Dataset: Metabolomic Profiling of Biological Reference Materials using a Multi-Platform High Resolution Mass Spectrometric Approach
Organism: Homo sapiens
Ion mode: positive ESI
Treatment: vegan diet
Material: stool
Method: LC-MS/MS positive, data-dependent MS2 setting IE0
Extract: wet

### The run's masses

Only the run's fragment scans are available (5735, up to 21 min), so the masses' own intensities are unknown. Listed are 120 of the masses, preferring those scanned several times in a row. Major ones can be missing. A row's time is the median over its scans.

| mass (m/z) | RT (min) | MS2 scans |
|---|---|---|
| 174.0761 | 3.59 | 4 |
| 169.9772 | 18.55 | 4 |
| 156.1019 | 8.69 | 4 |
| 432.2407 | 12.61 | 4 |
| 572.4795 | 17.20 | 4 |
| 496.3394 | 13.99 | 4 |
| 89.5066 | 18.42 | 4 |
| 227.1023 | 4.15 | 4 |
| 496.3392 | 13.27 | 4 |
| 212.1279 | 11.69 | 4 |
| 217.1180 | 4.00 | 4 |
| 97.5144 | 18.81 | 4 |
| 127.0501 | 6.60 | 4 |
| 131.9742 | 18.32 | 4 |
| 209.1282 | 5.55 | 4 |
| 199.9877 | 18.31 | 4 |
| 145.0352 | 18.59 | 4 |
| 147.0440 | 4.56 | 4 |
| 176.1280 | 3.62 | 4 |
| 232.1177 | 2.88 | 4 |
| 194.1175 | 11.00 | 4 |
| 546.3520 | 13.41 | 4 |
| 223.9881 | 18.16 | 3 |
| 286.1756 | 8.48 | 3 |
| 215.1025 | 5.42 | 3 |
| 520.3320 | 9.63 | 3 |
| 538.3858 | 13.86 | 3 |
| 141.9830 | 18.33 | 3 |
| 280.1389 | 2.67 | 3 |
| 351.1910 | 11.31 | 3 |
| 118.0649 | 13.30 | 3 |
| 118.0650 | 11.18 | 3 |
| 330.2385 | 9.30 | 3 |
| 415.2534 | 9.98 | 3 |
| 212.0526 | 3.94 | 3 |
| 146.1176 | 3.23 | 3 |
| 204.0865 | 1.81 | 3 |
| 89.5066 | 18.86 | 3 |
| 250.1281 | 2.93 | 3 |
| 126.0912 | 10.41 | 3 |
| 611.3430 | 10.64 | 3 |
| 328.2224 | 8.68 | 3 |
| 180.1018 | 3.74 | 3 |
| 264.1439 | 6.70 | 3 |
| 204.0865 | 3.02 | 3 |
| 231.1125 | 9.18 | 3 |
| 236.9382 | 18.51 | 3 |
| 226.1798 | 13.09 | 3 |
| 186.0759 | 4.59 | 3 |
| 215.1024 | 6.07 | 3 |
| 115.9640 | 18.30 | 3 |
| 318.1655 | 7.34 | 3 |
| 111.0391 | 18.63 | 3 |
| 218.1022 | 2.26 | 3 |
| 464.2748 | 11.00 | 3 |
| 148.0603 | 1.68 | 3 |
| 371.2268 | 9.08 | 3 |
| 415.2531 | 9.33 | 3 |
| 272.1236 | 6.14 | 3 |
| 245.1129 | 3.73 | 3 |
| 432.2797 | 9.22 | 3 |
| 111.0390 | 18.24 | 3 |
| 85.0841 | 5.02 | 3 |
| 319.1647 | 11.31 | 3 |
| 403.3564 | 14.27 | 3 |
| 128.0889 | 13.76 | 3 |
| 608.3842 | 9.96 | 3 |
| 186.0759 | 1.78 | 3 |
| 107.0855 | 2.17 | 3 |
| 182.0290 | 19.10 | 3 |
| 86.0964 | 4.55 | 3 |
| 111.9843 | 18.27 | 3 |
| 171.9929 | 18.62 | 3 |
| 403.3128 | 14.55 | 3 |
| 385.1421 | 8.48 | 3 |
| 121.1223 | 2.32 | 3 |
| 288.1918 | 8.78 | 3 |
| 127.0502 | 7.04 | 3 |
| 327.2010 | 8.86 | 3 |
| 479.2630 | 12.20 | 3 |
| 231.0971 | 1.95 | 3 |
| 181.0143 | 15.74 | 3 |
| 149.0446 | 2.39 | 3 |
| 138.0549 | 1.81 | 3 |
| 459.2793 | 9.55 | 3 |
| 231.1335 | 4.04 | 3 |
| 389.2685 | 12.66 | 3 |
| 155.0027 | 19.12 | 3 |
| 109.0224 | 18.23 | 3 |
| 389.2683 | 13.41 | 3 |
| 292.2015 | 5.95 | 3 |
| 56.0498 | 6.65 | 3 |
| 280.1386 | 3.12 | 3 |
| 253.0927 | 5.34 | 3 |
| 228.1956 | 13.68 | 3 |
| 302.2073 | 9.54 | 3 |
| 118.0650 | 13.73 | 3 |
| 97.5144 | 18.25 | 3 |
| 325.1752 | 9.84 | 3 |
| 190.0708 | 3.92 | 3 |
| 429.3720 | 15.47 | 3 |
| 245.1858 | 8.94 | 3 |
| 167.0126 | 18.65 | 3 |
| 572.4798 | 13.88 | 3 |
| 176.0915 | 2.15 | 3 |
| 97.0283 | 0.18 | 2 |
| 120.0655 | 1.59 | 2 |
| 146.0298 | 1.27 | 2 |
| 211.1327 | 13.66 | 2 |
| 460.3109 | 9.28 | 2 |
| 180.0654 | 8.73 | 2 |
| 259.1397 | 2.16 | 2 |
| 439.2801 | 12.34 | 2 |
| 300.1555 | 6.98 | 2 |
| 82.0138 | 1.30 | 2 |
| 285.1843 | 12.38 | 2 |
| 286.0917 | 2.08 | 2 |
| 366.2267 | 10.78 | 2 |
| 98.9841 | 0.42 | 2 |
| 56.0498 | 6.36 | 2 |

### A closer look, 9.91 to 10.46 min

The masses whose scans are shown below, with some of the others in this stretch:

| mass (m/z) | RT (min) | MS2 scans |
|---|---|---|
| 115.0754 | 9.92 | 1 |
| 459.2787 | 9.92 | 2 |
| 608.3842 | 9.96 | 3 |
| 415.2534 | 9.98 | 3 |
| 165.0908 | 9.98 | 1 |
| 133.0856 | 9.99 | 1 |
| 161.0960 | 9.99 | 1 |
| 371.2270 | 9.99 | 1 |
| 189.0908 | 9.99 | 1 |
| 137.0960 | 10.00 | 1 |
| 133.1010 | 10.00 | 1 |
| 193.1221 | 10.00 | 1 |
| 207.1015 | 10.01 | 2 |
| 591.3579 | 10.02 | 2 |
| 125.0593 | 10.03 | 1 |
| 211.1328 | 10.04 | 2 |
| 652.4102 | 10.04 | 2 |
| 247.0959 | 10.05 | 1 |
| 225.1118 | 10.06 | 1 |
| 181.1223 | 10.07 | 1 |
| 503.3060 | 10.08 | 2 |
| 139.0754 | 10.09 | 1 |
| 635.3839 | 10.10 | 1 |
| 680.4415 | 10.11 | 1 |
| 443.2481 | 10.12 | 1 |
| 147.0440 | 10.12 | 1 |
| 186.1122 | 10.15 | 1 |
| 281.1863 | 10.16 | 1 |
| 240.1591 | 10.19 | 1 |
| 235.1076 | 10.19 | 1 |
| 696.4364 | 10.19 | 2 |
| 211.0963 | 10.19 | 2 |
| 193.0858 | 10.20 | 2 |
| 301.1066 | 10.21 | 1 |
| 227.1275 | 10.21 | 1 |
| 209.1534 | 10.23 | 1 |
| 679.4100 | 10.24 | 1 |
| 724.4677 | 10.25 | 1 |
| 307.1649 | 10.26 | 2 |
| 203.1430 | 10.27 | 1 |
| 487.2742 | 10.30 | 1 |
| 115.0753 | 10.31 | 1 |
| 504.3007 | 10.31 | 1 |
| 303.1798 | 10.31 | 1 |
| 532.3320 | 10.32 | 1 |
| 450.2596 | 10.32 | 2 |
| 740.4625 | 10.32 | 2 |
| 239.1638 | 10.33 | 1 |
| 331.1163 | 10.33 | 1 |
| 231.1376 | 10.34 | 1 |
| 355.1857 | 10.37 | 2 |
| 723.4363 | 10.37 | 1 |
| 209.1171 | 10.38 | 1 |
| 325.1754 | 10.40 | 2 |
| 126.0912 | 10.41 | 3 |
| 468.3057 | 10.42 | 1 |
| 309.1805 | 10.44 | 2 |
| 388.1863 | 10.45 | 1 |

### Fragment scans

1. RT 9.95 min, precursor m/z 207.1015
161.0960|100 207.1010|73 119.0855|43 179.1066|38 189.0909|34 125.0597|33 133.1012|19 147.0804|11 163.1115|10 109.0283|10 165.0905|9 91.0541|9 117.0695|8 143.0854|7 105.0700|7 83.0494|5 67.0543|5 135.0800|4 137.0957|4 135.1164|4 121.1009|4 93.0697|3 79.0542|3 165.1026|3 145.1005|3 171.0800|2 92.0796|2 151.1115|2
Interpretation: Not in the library, but it fragments like Terrecyclic Acid (C=C1C(=O)CC2C3CCC(C(=O)O)C12CC3(C)C) offset by -42.0470 = -C3H6. 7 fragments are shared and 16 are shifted. Ion C12H15O3+, neutral C12H14O3. Treat the relationship as a lead only.
Assigned peaks: 79.0542 = C6H7+; 91.0541 = C7H7+; 93.0697 = C7H9+; 105.0700 = C8H9+; 109.0283 = C6H5O2+ loss of C6H10O; 117.0695 = C9H9+ loss of C3H6O3; 119.0855 = C9H11+ loss of C3H4O3; 121.1009 = C9H13+ loss of C3H2O3; 133.1012 = C10H13+ loss of C2H2O3; 135.0800 = C9H11O+ loss of C3H4O2; 135.1164 = C10H15+ loss of C2O3; 143.0854 = C11H11+ loss of CH2O2 + H2O; 145.1005 = C11H13+ loss of CH2O3; 147.0804 = C10H11O+ loss of C2H4O2; 161.0960 = C11H13O+ loss of CH2O2; 165.0905 = C10H13O2+ loss of C2H2O; 171.0800 = C12H11O+ loss of 2 H2O; 179.1066 = C11H15O2+ loss of CO; 189.0909 = C12H13O2+ loss of H2O; 207.1010 = C12H15O3+ precursor

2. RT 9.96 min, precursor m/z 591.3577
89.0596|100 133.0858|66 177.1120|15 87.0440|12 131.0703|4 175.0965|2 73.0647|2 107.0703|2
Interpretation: Level 2: HO-PEG13-OH | C26H54O14 | [M+H]+ | C(COCCOCCO)OCCOCCOCCOCCOCCOCCOCCOCCOCCOCCO.
Assigned peaks: 87.0440 = C4H7O2+; 89.0596 = C4H9O2+ from *CCOCCO; 131.0703 = C6H11O3+; 133.0858 = C6H13O3+ from *CCOCCOCCO; 175.0965 = C8H15O4+; 177.1120 = C8H17O4+ from *CCOCCOCCOCCO

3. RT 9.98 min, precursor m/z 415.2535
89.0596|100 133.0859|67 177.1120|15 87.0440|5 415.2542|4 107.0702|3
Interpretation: Formula C18H38O10, ion [M+H]+. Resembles Nonaethylene glycol (OCCOCCOCCOCCOCCOCCOCCOCCOCCO) but not peak for peak; possibly an isomer.
Assigned peaks: 87.0440 = C4H7O2+; 89.0596 = C4H9O2+; 107.0702 = C4H11O3+; 133.0859 = C6H13O3+; 177.1120 = C8H17O4+; 415.2542 = C18H39O10+ precursor

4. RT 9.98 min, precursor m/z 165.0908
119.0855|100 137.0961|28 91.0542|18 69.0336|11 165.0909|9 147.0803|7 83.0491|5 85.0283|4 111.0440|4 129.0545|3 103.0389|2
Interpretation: Ion formula C10H13O2+; adduct and structure open.
Assigned peaks: 69.0336 = C4H5O+ loss of C6H8O; 83.0491 = C5H7O+ loss of C5H6O; 91.0542 = C7H7+ loss of C3H6O2; 119.0855 = C9H11+ loss of CH2O2; 137.0961 = C9H13O+ loss of CO; 147.0803 = C10H11O+ loss of H2O; 165.0909 = C10H13O2+ precursor

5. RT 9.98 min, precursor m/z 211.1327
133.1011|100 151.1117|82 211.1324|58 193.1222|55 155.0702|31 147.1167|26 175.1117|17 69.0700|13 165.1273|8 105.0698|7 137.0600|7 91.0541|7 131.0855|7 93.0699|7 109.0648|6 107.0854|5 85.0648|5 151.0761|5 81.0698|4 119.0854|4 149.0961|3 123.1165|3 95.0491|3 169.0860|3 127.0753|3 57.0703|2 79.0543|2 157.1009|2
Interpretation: Level 2: Jasmonic acid | C12H18O3 | [M+H]+ | CCC=CCC1C(=O)CCC1CC(=O)O.
Assigned peaks: 57.0703 = C4H9+ from *C=CCC; 69.0700 = C5H9+ from *CC=CCC; 79.0543 = C6H7+; 81.0698 = C6H9+; 85.0648 = C5H9O+; 91.0541 = C7H7+; 93.0699 = C7H9+; 95.0491 = C6H7O+; 105.0698 = C8H9+; 107.0854 = C8H11+; 109.0648 = C7H9O+; 119.0854 = C9H11+ loss of C3H8O3; 123.1165 = C9H15+ loss of C3H4O3; 127.0753 = C7H11O2+ loss of C5H8O; 131.0855 = C10H11+; 133.1011 = C10H13+ loss of C2H6O3; 137.0600 = C8H9O2+ loss of C4H10O; 147.1167 = C11H15+ loss of CH2O2 + H2O; 149.0961 = C10H13O+ loss of C2H6O2; 151.0761 = C9H11O2+ loss of C3H8O; 151.1117 = C10H15O+ from *C1CCC(=O)C1CC=CCC; 155.0702 = C8H11O3+ from *CC1C(=O)CCC1CC(=O)O; 157.1009 = C12H13+ loss of 3 H2O; 165.1273 = C11H17O+ loss of CH2O2; 169.0860 = C9H13O3+ loss of C3H6; 175.1117 = C12H15O+ loss of 2 H2O; 193.1222 = C12H17O2+ loss of H2O; 211.1324 = C12H19O3+ precursor

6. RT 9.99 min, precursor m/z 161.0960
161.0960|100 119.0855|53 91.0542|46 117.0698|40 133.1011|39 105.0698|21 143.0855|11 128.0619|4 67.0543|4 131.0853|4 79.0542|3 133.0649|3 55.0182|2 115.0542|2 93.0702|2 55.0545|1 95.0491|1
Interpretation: Ion formula C11H13O+; adduct and structure open.
Assigned peaks: 67.0543 = C5H7+ loss of C6H6O; 79.0542 = C6H7+ loss of C5H6O; 91.0542 = C7H7+ loss of C4H6O; 105.0698 = C8H9+ loss of C3H4O; 117.0698 = C9H9+ loss of C2H4O; 119.0855 = C9H11+ loss of C2H2O; 131.0853 = C10H11+ loss of CH2O; 133.0649 = C9H9O+ loss of C2H4; 133.1011 = C10H13+ loss of CO; 143.0855 = C11H11+ loss of H2O; 161.0960 = C11H13O+ precursor

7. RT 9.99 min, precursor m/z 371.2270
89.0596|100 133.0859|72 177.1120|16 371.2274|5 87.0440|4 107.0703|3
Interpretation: Best structure, with high confidence: Octaethylene glycol, OCCOCCOCCOCCOCCOCCOCCOCCO (C16H34O9, [M+H]+). Likely class: Organooxygen compounds.
Chance of each structure for C16H34O9 [M+H]+: 0.92 Octaethylene glycol, OCCOCCOCCOCCOCCOCCOCCOCCO; 0.08 not listed
Assigned peaks: 89.0596 = C4H9O2+ from *CCOCCO; 133.0859 = C6H13O3+ from *CCOCCOCCO; 177.1120 = C8H17O4+ from *CCOCCOCCOCCO; 371.2274 = C16H35O9+ precursor

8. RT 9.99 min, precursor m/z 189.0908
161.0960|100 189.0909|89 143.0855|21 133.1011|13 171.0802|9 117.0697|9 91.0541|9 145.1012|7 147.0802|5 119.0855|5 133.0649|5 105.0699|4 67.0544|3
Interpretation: Ion formula C12H13O2+; adduct and structure open.
Assigned peaks: 91.0541 = C7H7+ loss of C5H6O2; 105.0699 = C8H9+ loss of C4H4O2; 117.0697 = C9H9+ loss of C3H4O2; 119.0855 = C9H11+ loss of C3H2O2; 133.0649 = C9H9O+ loss of C3H4O; 133.1011 = C10H13+ loss of C2O2; 143.0855 = C11H11+ loss of CH2O2; 145.1012 = C11H13+ loss of CO2; 147.0802 = C10H11O+ loss of C2H2O; 161.0960 = C11H13O+ loss of CO; 171.0802 = C12H11O+ loss of H2O; 189.0909 = C12H13O2+ precursor

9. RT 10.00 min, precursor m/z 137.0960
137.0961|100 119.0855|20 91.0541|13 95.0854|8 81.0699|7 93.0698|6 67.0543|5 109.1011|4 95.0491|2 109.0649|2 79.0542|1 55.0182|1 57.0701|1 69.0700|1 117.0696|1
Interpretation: Ion formula C9H13O+; adduct and structure open.
Assigned peaks: 55.0182 = C3H3O+ loss of C6H10; 67.0543 = C5H7+ loss of C4H6O; 79.0542 = C6H7+ loss of C3H6O; 81.0699 = C6H9+ loss of C3H4O; 91.0541 = C7H7+ loss of C2H6O; 93.0698 = C7H9+ loss of C2H4O; 95.0491 = C6H7O+ loss of C3H6; 95.0854 = C7H11+ loss of C2H2O; 109.0649 = C7H9O+ loss of C2H4; 109.1011 = C8H13+ loss of CO; 119.0855 = C9H11+ loss of H2O; 137.0961 = C9H13O+ precursor

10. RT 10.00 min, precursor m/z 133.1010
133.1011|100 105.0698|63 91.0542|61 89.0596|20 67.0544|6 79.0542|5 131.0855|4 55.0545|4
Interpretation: Ion formula C10H13+; adduct and structure open.
Assigned peaks: 55.0545 = C4H7+ loss of C6H6; 67.0544 = C5H7+ loss of C5H6; 79.0542 = C6H7+ loss of C4H6; 91.0542 = C7H7+ loss of C3H6; 105.0698 = C8H9+ loss of C2H4; 133.1011 = C10H13+ precursor

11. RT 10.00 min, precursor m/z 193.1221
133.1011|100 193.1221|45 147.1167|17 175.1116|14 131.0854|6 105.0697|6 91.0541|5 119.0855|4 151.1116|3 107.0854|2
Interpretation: Comes out with scan 5, and together they fit one molecule, C12H18O3, as [M+H]+ there and [M+H-H2O]+ here. So this ion is probably C12H17O2+.
Assigned peaks: 91.0541 = C7H7+; 105.0697 = C8H9+ loss of C4H8O2; 131.0854 = C10H11+ loss of C2H6O2; 133.1011 = C10H13+ loss of C2H4O2; 147.1167 = C11H15+ loss of CH2O2; 175.1116 = C12H15O+ loss of H2O; 193.1221 = C12H17O2+ precursor

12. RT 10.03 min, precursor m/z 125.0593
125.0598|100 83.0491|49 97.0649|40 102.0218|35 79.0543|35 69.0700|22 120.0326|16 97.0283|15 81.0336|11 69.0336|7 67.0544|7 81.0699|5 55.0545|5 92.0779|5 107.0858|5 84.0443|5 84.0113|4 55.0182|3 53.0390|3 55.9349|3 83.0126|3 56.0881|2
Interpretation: Ion formula C7H9O2+; adduct and structure open.
Assigned peaks: 53.0390 = C4H5+ loss of C3H4O2; 55.0182 = C3H3O+ loss of C4H6O; 55.0545 = C4H7+ loss of C3H2O2; 67.0544 = C5H7+ loss of C2H2O2; 69.0336 = C4H5O+ loss of C3H4O; 69.0700 = C5H9+ loss of C2O2; 79.0543 = C6H7+ loss of CH2O2; 81.0336 = C5H5O+ loss of C2H4O; 81.0699 = C6H9+ loss of CO2; 83.0126 = C4H3O2+ loss of C3H6; 83.0491 = C5H7O+ loss of C2H2O; 97.0283 = C5H5O2+ loss of C2H4; 97.0649 = C6H9O+ loss of CO; 125.0598 = C7H9O2+ precursor

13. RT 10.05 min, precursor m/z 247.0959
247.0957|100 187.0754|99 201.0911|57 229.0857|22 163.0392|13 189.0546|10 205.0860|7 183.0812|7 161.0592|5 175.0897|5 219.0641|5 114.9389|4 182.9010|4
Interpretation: Ion formula C14H15O4+; adduct and structure open.
Assigned peaks: 161.0592 = C10H9O2+ loss of C4H6O2; 163.0392 = C9H7O3+ loss of C5H8O; 183.0812 = C13H11O+ loss of CH2O2 + H2O; 187.0754 = C12H11O2+ loss of C2H4O2; 189.0546 = C11H9O3+ loss of C3H6O; 201.0911 = C13H13O2+ loss of CH2O2; 205.0860 = C12H13O3+ loss of C2H2O; 229.0857 = C14H13O3+ loss of H2O; 247.0957 = C14H15O4+ precursor

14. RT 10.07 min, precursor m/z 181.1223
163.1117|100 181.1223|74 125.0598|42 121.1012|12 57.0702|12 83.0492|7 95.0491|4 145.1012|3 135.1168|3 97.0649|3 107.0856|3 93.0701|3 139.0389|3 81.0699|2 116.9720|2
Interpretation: Likely formula C11H16O2 ([M+H]+, ion C11H17O2+).
Chance of each structure for C11H16O2 [M+H]+: 0.10 3-methyl-1-(7-oxabicyclo[2.2.1]heptan-2-yl)but-2-en-1-one, CC(C)=CC(=O)C1CC2CCC1O2; 0.06 2,2-dimethyl-5,6,7,8-tetrahydro-3H-chromen-4-one, CC1(C)CC(=O)C2=C(CCCC2)O1; 0.03 CC(C)=CC(=O)CC1CCCC1=O (in silico); 0.81 not listed
Assigned peaks: 57.0702 = C4H9+; 83.0492 = C5H7O+ loss of C6H10O; 121.1012 = C9H13+ loss of C2H4O2; 125.0598 = C7H9O2+ loss of C4H8; 163.1117 = C11H15O+ loss of H2O; 181.1223 = C11H17O2+ precursor

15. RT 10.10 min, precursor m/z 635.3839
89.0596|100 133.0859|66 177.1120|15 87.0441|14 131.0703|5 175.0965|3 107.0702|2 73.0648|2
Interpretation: Likely HO-PEG14-OH, OCCOCCOCCOCCOCCOCCOCCOCCOCCOCCOCCOCCOCCOCCO (C28H58O15, [M+H]+).
Chance of each structure for C28H58O15 [M+H]+: 0.83 HO-PEG14-OH, OCCOCCOCCOCCOCCOCCOCCOCCOCCOCCOCCOCCOCCOCCO; 0.17 not listed
Assigned peaks: 87.0441 = C4H7O2+; 89.0596 = C4H9O2+ from *CCOCCO; 131.0703 = C6H11O3+; 133.0859 = C6H13O3+ from *CCOCCOCCO; 177.1120 = C8H17O4+ from *CCOCCOCCOCCO

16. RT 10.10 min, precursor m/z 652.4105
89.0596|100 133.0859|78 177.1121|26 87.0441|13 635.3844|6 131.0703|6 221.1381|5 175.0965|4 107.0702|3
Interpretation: Comes out with scan 15, and the two masses fit one molecule, C28H58O15, as [M+H]+ there and [M+NH4]+ here. Level 3: C28H58O15 | [M+NH4]+ | HO-PEG14-OH or isomer | OCCOCCOCCOCCOCCOCCOCCOCCOCCOCCOCCOCCOCCOCCO.
Assigned peaks: 87.0441 = C4H7O2+; 89.0596 = C4H9O2+; 131.0703 = C6H11O3+; 133.0859 = C6H13O3+; 175.0965 = C8H15O4+; 177.1121 = C8H17O4+; 221.1381 = C10H21O5+

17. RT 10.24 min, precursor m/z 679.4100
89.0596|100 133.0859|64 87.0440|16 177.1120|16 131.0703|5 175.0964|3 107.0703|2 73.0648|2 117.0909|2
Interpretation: Likely HO-PEG15-OH, OCCOCCOCCOCCOCCOCCOCCOCCOCCOCCOCCOCCOCCOCCOCCO (C30H62O16, [M+H]+).
Chance of each structure for C30H62O16 [M+H]+: 0.86 HO-PEG15-OH, OCCOCCOCCOCCOCCOCCOCCOCCOCCOCCOCCOCCOCCOCCOCCO; 0.14 not listed
Assigned peaks: 87.0440 = C4H7O2+; 89.0596 = C4H9O2+ from *CCOCCO; 131.0703 = C6H11O3+; 133.0859 = C6H13O3+ from *CCOCCOCCO; 177.1120 = C8H17O4+ from *CCOCCOCCOCCO

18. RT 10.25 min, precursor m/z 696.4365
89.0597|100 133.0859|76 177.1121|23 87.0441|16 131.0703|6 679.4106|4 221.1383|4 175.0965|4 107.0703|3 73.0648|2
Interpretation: Appears at about the same time as scan 17, and together they fit one molecule, C30H62O16, as [M+H]+ there and [M+NH4]+ here. Likely HO-PEG15-OH, OCCOCCOCCOCCOCCOCCOCCOCCOCCOCCOCCOCCOCCOCCOCCO (C30H62O16, [M+NH4]+).
Chance of each structure for C30H62O16 [M+NH4]+: 0.89 HO-PEG15-OH, OCCOCCOCCOCCOCCOCCOCCOCCOCCOCCOCCOCCOCCOCCOCCO; 0.11 not listed
Assigned peaks: 87.0441 = C4H7O2+; 89.0597 = C4H9O2+ from *CCOCCO; 131.0703 = C6H11O3+; 133.0859 = C6H13O3+ from *CCOCCOCCO; 177.1121 = C8H17O4+ from *CCOCCOCCOCCO; 221.1383 = C10H21O5+ from *CCOCCOCCOCCOCCO; 679.4106 = C30H63O16+ loss of NH3

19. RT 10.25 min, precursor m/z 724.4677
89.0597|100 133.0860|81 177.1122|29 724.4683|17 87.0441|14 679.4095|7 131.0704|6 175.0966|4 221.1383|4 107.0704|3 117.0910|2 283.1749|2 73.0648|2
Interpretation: Ion formula probably C32H70NO16+.
Chance of each structure for C32H66O16 [M+NH4]+: 0.11 OCCOCCOCCOCCOCCOCCOCCOCCCCOCCOCCOCCOCCOCCOCCOCCO (in silico); 0.04 CCOCCOCCOCCOCCOCCOCCOCCOCCOCCOCCOCCOCCOCCOCCOCCO; 0.85 not listed
Assigned peaks: 87.0441 = C4H7O2+; 89.0597 = C4H9O2+; 131.0704 = C6H11O3+; 133.0860 = C6H13O3+; 175.0966 = C8H15O4+; 177.1122 = C8H17O4+; 221.1383 = C10H21O5+; 679.4095 = C30H63O16+ loss of C2H7N; 724.4683 = C32H70NO16+ precursor

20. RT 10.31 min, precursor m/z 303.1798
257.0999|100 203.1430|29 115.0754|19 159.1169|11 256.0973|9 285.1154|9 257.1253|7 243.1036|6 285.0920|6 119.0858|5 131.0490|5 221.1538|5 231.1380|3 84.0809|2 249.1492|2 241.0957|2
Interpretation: Ion formula C15H27O6+; adduct and structure open. Another ion of the same compound would help confirm this. Much of the strong signal is not assigned to this ion.

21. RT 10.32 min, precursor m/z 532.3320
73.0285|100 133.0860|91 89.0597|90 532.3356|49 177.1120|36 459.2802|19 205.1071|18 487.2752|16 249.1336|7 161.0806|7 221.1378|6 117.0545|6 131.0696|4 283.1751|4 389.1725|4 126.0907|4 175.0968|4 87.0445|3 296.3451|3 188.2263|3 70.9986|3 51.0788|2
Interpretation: Ion formula probably C23H50NO12+.
Chance of each structure for C23H46O12 [M+NH4]+: 0.18 CCOC(=O)CCOCCOCCOCCOCCOCCOCCOCCOCCOCCO; 0.17 OCCOCCOCCOCCOCCOCCOCCOCCOCCOCCOCC1CO1; 0.04 O=CCCOCCOCCOCCOCCOCCOCCOCCOCCOCCOCCO (in silico); 0.61 not listed
Assigned peaks: 73.0285 = C3H5O2+; 89.0597 = C4H9O2+; 117.0545 = C5H9O3+; 131.0696 = C6H11O3+; 133.0860 = C6H13O3+; 161.0806 = C7H13O4+; 177.1120 = C8H17O4+; 205.1071 = C9H17O5+; 221.1378 = C10H21O5+; 249.1336 = C11H21O6+; 283.1751 = C12H27O7+; 459.2802 = C20H43O11+ loss of C3H7NO; 487.2752 = C21H43O12+ loss of C2H7N; 532.3356 = C23H50NO12+ precursor

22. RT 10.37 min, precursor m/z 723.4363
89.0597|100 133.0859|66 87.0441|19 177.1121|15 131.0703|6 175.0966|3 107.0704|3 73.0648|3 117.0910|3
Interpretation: Best structure, with high confidence: HO-PEG16-OH, OCCOCCOCCOCCOCCOCCOCCOCCOCCOCCOCCOCCOCCOCCOCCOCCO (C32H66O17, [M+H]+). Likely class: Organooxygen compounds.
Chance of each structure for C32H66O17 [M+H]+: 0.95 HO-PEG16-OH, OCCOCCOCCOCCOCCOCCOCCOCCOCCOCCOCCOCCOCCOCCOCCOCCO; 0.05 not listed
Assigned peaks: 87.0441 = C4H7O2+; 89.0597 = C4H9O2+ from *CCOCCO; 131.0703 = C6H11O3+; 133.0859 = C6H13O3+ from *CCOCCOCCO; 177.1121 = C8H17O4+ from *CCOCCOCCOCCO

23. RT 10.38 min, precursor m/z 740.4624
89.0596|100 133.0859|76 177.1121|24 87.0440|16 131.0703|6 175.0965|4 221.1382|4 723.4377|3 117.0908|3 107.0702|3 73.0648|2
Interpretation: Elutes with scan 22, and the two masses fit one molecule, C32H66O17, as [M+H]+ there and [M+NH4]+ here. Likely HO-PEG16-OH, OCCOCCOCCOCCOCCOCCOCCOCCOCCOCCOCCOCCOCCOCCOCCOCCO (C32H66O17, [M+NH4]+). Likely class: Organooxygen compounds.
Chance of each structure for C32H66O17 [M+NH4]+: 0.84 HO-PEG16-OH, OCCOCCOCCOCCOCCOCCOCCOCCOCCOCCOCCOCCOCCOCCOCCOCCO; 0.16 not listed
Assigned peaks: 87.0440 = C4H7O2+; 89.0596 = C4H9O2+ from *CCOCCO; 131.0703 = C6H11O3+; 133.0859 = C6H13O3+ from *CCOCCOCCO; 175.0965 = C8H15O4+; 177.1121 = C8H17O4+ from *CCOCCOCCOCCO

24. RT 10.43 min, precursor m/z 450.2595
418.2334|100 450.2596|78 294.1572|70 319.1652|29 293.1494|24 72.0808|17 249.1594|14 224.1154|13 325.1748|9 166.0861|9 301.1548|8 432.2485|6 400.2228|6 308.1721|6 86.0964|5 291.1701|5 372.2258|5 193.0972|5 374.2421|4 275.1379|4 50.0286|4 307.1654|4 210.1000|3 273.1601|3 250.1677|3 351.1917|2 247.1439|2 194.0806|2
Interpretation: Ion formula probably C23H36N3O6+.
Assigned peaks: 72.0808 = C4H10N+; 86.0964 = C5H12N+; 166.0861 = C9H12NO2+; 193.0972 = C10H13N2O2+; 224.1154 = C11H16N2O3+•; 249.1594 = C14H21N2O2+; 275.1379 = C15H19N2O3+; 291.1701 = C16H23N2O3+; 293.1494 = C15H21N2O4+; 294.1572 = C15H22N2O4+•; 301.1548 = C17H21N2O3+; 319.1652 = C17H23N2O4+; 325.1748 = C16H25N2O5+; 400.2228 = C22H30N3O4+; 418.2334 = C22H32N3O5+ loss of CH4O; 432.2485 = C23H34N3O5+ loss of H2O; 450.2596 = C23H36N3O6+ precursor

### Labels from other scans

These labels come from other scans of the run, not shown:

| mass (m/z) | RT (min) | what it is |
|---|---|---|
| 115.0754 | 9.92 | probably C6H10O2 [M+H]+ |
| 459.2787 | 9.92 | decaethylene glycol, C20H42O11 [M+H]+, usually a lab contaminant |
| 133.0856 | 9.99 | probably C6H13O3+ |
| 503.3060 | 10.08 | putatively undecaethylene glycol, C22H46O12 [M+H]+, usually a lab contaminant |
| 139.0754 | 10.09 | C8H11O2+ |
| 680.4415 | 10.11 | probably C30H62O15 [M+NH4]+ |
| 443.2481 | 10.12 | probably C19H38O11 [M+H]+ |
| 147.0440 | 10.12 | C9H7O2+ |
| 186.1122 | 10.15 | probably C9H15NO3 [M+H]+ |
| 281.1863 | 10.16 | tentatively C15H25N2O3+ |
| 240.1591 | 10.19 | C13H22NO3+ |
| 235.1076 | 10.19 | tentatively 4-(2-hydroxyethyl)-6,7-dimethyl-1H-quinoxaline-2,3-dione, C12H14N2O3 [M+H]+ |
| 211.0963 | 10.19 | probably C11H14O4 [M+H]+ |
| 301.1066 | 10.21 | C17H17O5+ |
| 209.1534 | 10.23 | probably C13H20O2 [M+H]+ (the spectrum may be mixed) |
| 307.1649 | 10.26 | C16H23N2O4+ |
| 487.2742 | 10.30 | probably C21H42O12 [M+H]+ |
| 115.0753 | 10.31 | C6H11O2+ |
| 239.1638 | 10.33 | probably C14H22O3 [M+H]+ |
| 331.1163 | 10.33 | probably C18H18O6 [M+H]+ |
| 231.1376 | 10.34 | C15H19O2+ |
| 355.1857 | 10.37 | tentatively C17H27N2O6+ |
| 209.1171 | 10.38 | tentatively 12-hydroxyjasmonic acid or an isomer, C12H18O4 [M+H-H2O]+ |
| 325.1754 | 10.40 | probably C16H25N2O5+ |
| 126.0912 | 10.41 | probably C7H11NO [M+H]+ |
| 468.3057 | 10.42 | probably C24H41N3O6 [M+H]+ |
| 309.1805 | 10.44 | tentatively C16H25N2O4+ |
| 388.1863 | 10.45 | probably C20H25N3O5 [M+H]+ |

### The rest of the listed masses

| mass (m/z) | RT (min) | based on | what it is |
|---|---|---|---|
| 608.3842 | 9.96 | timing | probably [M+NH4]+ of the molecule that gives 591.3579 (putatively HO-PEG13-OH), usually a lab contaminant |
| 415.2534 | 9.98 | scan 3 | tentatively Nonaethylene glycol or an isomer, C18H38O10 [M+H]+, usually a lab contaminant |
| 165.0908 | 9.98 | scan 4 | C10H13O2+ |
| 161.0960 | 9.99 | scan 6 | C11H13O+ |
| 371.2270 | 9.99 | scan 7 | Octaethylene glycol, C16H34O9 [M+H]+, usually a lab contaminant |
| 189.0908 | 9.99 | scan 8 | C12H13O2+ |
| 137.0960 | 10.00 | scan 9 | C9H13O+ |
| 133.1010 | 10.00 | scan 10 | C10H13+ |
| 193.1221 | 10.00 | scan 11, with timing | probably [M+H-H2O]+ of the molecule that gives 211.1328 (putatively Jasmonic acid) |
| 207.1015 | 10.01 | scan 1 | C12H15O3+ |
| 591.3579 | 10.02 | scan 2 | putatively HO-PEG13-OH, C26H54O14 [M+H]+, usually a lab contaminant |
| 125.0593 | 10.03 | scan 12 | C7H9O2+ |
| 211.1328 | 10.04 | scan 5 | putatively Jasmonic acid, C12H18O3 [M+H]+ |
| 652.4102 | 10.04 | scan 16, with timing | probably [M+NH4]+ of the molecule that gives 635.3839 (likely HO-PEG14-OH), usually a lab contaminant |
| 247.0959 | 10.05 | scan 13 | C14H15O4+ |
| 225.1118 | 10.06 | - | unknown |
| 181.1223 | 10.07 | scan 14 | probably C11H16O2 [M+H]+ |
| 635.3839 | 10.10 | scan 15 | likely HO-PEG14-OH, C28H58O15 [M+H]+, usually a lab contaminant |
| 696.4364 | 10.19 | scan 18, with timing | probably [M+NH4]+ of the molecule that gives 679.4100 (likely HO-PEG15-OH), usually a lab contaminant |
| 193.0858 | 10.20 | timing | probably [M+H-H2O]+ of the molecule that gives 211.0963 (C11H14O4) |
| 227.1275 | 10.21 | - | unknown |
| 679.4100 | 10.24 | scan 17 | likely HO-PEG15-OH, C30H62O16 [M+H]+, usually a lab contaminant |
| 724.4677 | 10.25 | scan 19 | tentatively C32H70NO16+ |
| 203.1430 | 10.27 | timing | probably [M+H-2H2O]+ of the molecule that gives 239.1638 (C14H22O3) |
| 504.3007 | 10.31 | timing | probably [M+NH4]+ of the molecule that gives 487.2742 (C21H42O12) |
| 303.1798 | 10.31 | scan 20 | probably C15H27O6+ (the spectrum may be mixed) |
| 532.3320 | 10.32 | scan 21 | tentatively C23H50NO12+ |
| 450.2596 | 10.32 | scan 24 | tentatively C23H36N3O6+ |
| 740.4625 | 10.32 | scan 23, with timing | probably [M+NH4]+ of the molecule that gives 723.4363 (HO-PEG16-OH), usually a lab contaminant |
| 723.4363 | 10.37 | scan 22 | HO-PEG16-OH, C32H66O17 [M+H]+, usually a lab contaminant |

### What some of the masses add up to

- At 10.02 min, 2 masses probably come from one molecule, putatively HO-PEG13-OH (C26H54O14), usually a lab contaminant: 591.3579 [M+H]+ and 608.3842 [M+NH4]+.
- At 10.04 min, 2 masses probably come from one molecule, putatively Jasmonic acid (C12H18O3): 211.1328 [M+H]+ and 193.1221 [M+H-H2O]+.
- At 10.10 min, 2 masses probably come from one molecule, likely HO-PEG14-OH (C28H58O15), usually a lab contaminant: 635.3839 [M+H]+ and 652.4102 [M+NH4]+.
- At 10.19 min, 2 masses probably come from one molecule, C11H14O4: 211.0963 [M+H]+ and 193.0858 [M+H-H2O]+.
- At 10.24 min, 2 masses probably come from one molecule, likely HO-PEG15-OH (C30H62O16), usually a lab contaminant: 679.4100 [M+H]+ and 696.4364 [M+NH4]+.
- At 10.30 min, 2 masses probably come from one molecule, C21H42O12: 487.2742 [M+H]+ and 504.3007 [M+NH4]+.
- At 10.33 min, 2 masses probably come from one molecule, C14H22O3: 239.1638 [M+H]+ and 203.1430 [M+H-2H2O]+.
- At 10.37 min, 2 masses probably come from one molecule, HO-PEG16-OH (C32H66O17), usually a lab contaminant: 723.4363 [M+H]+ and 740.4625 [M+NH4]+.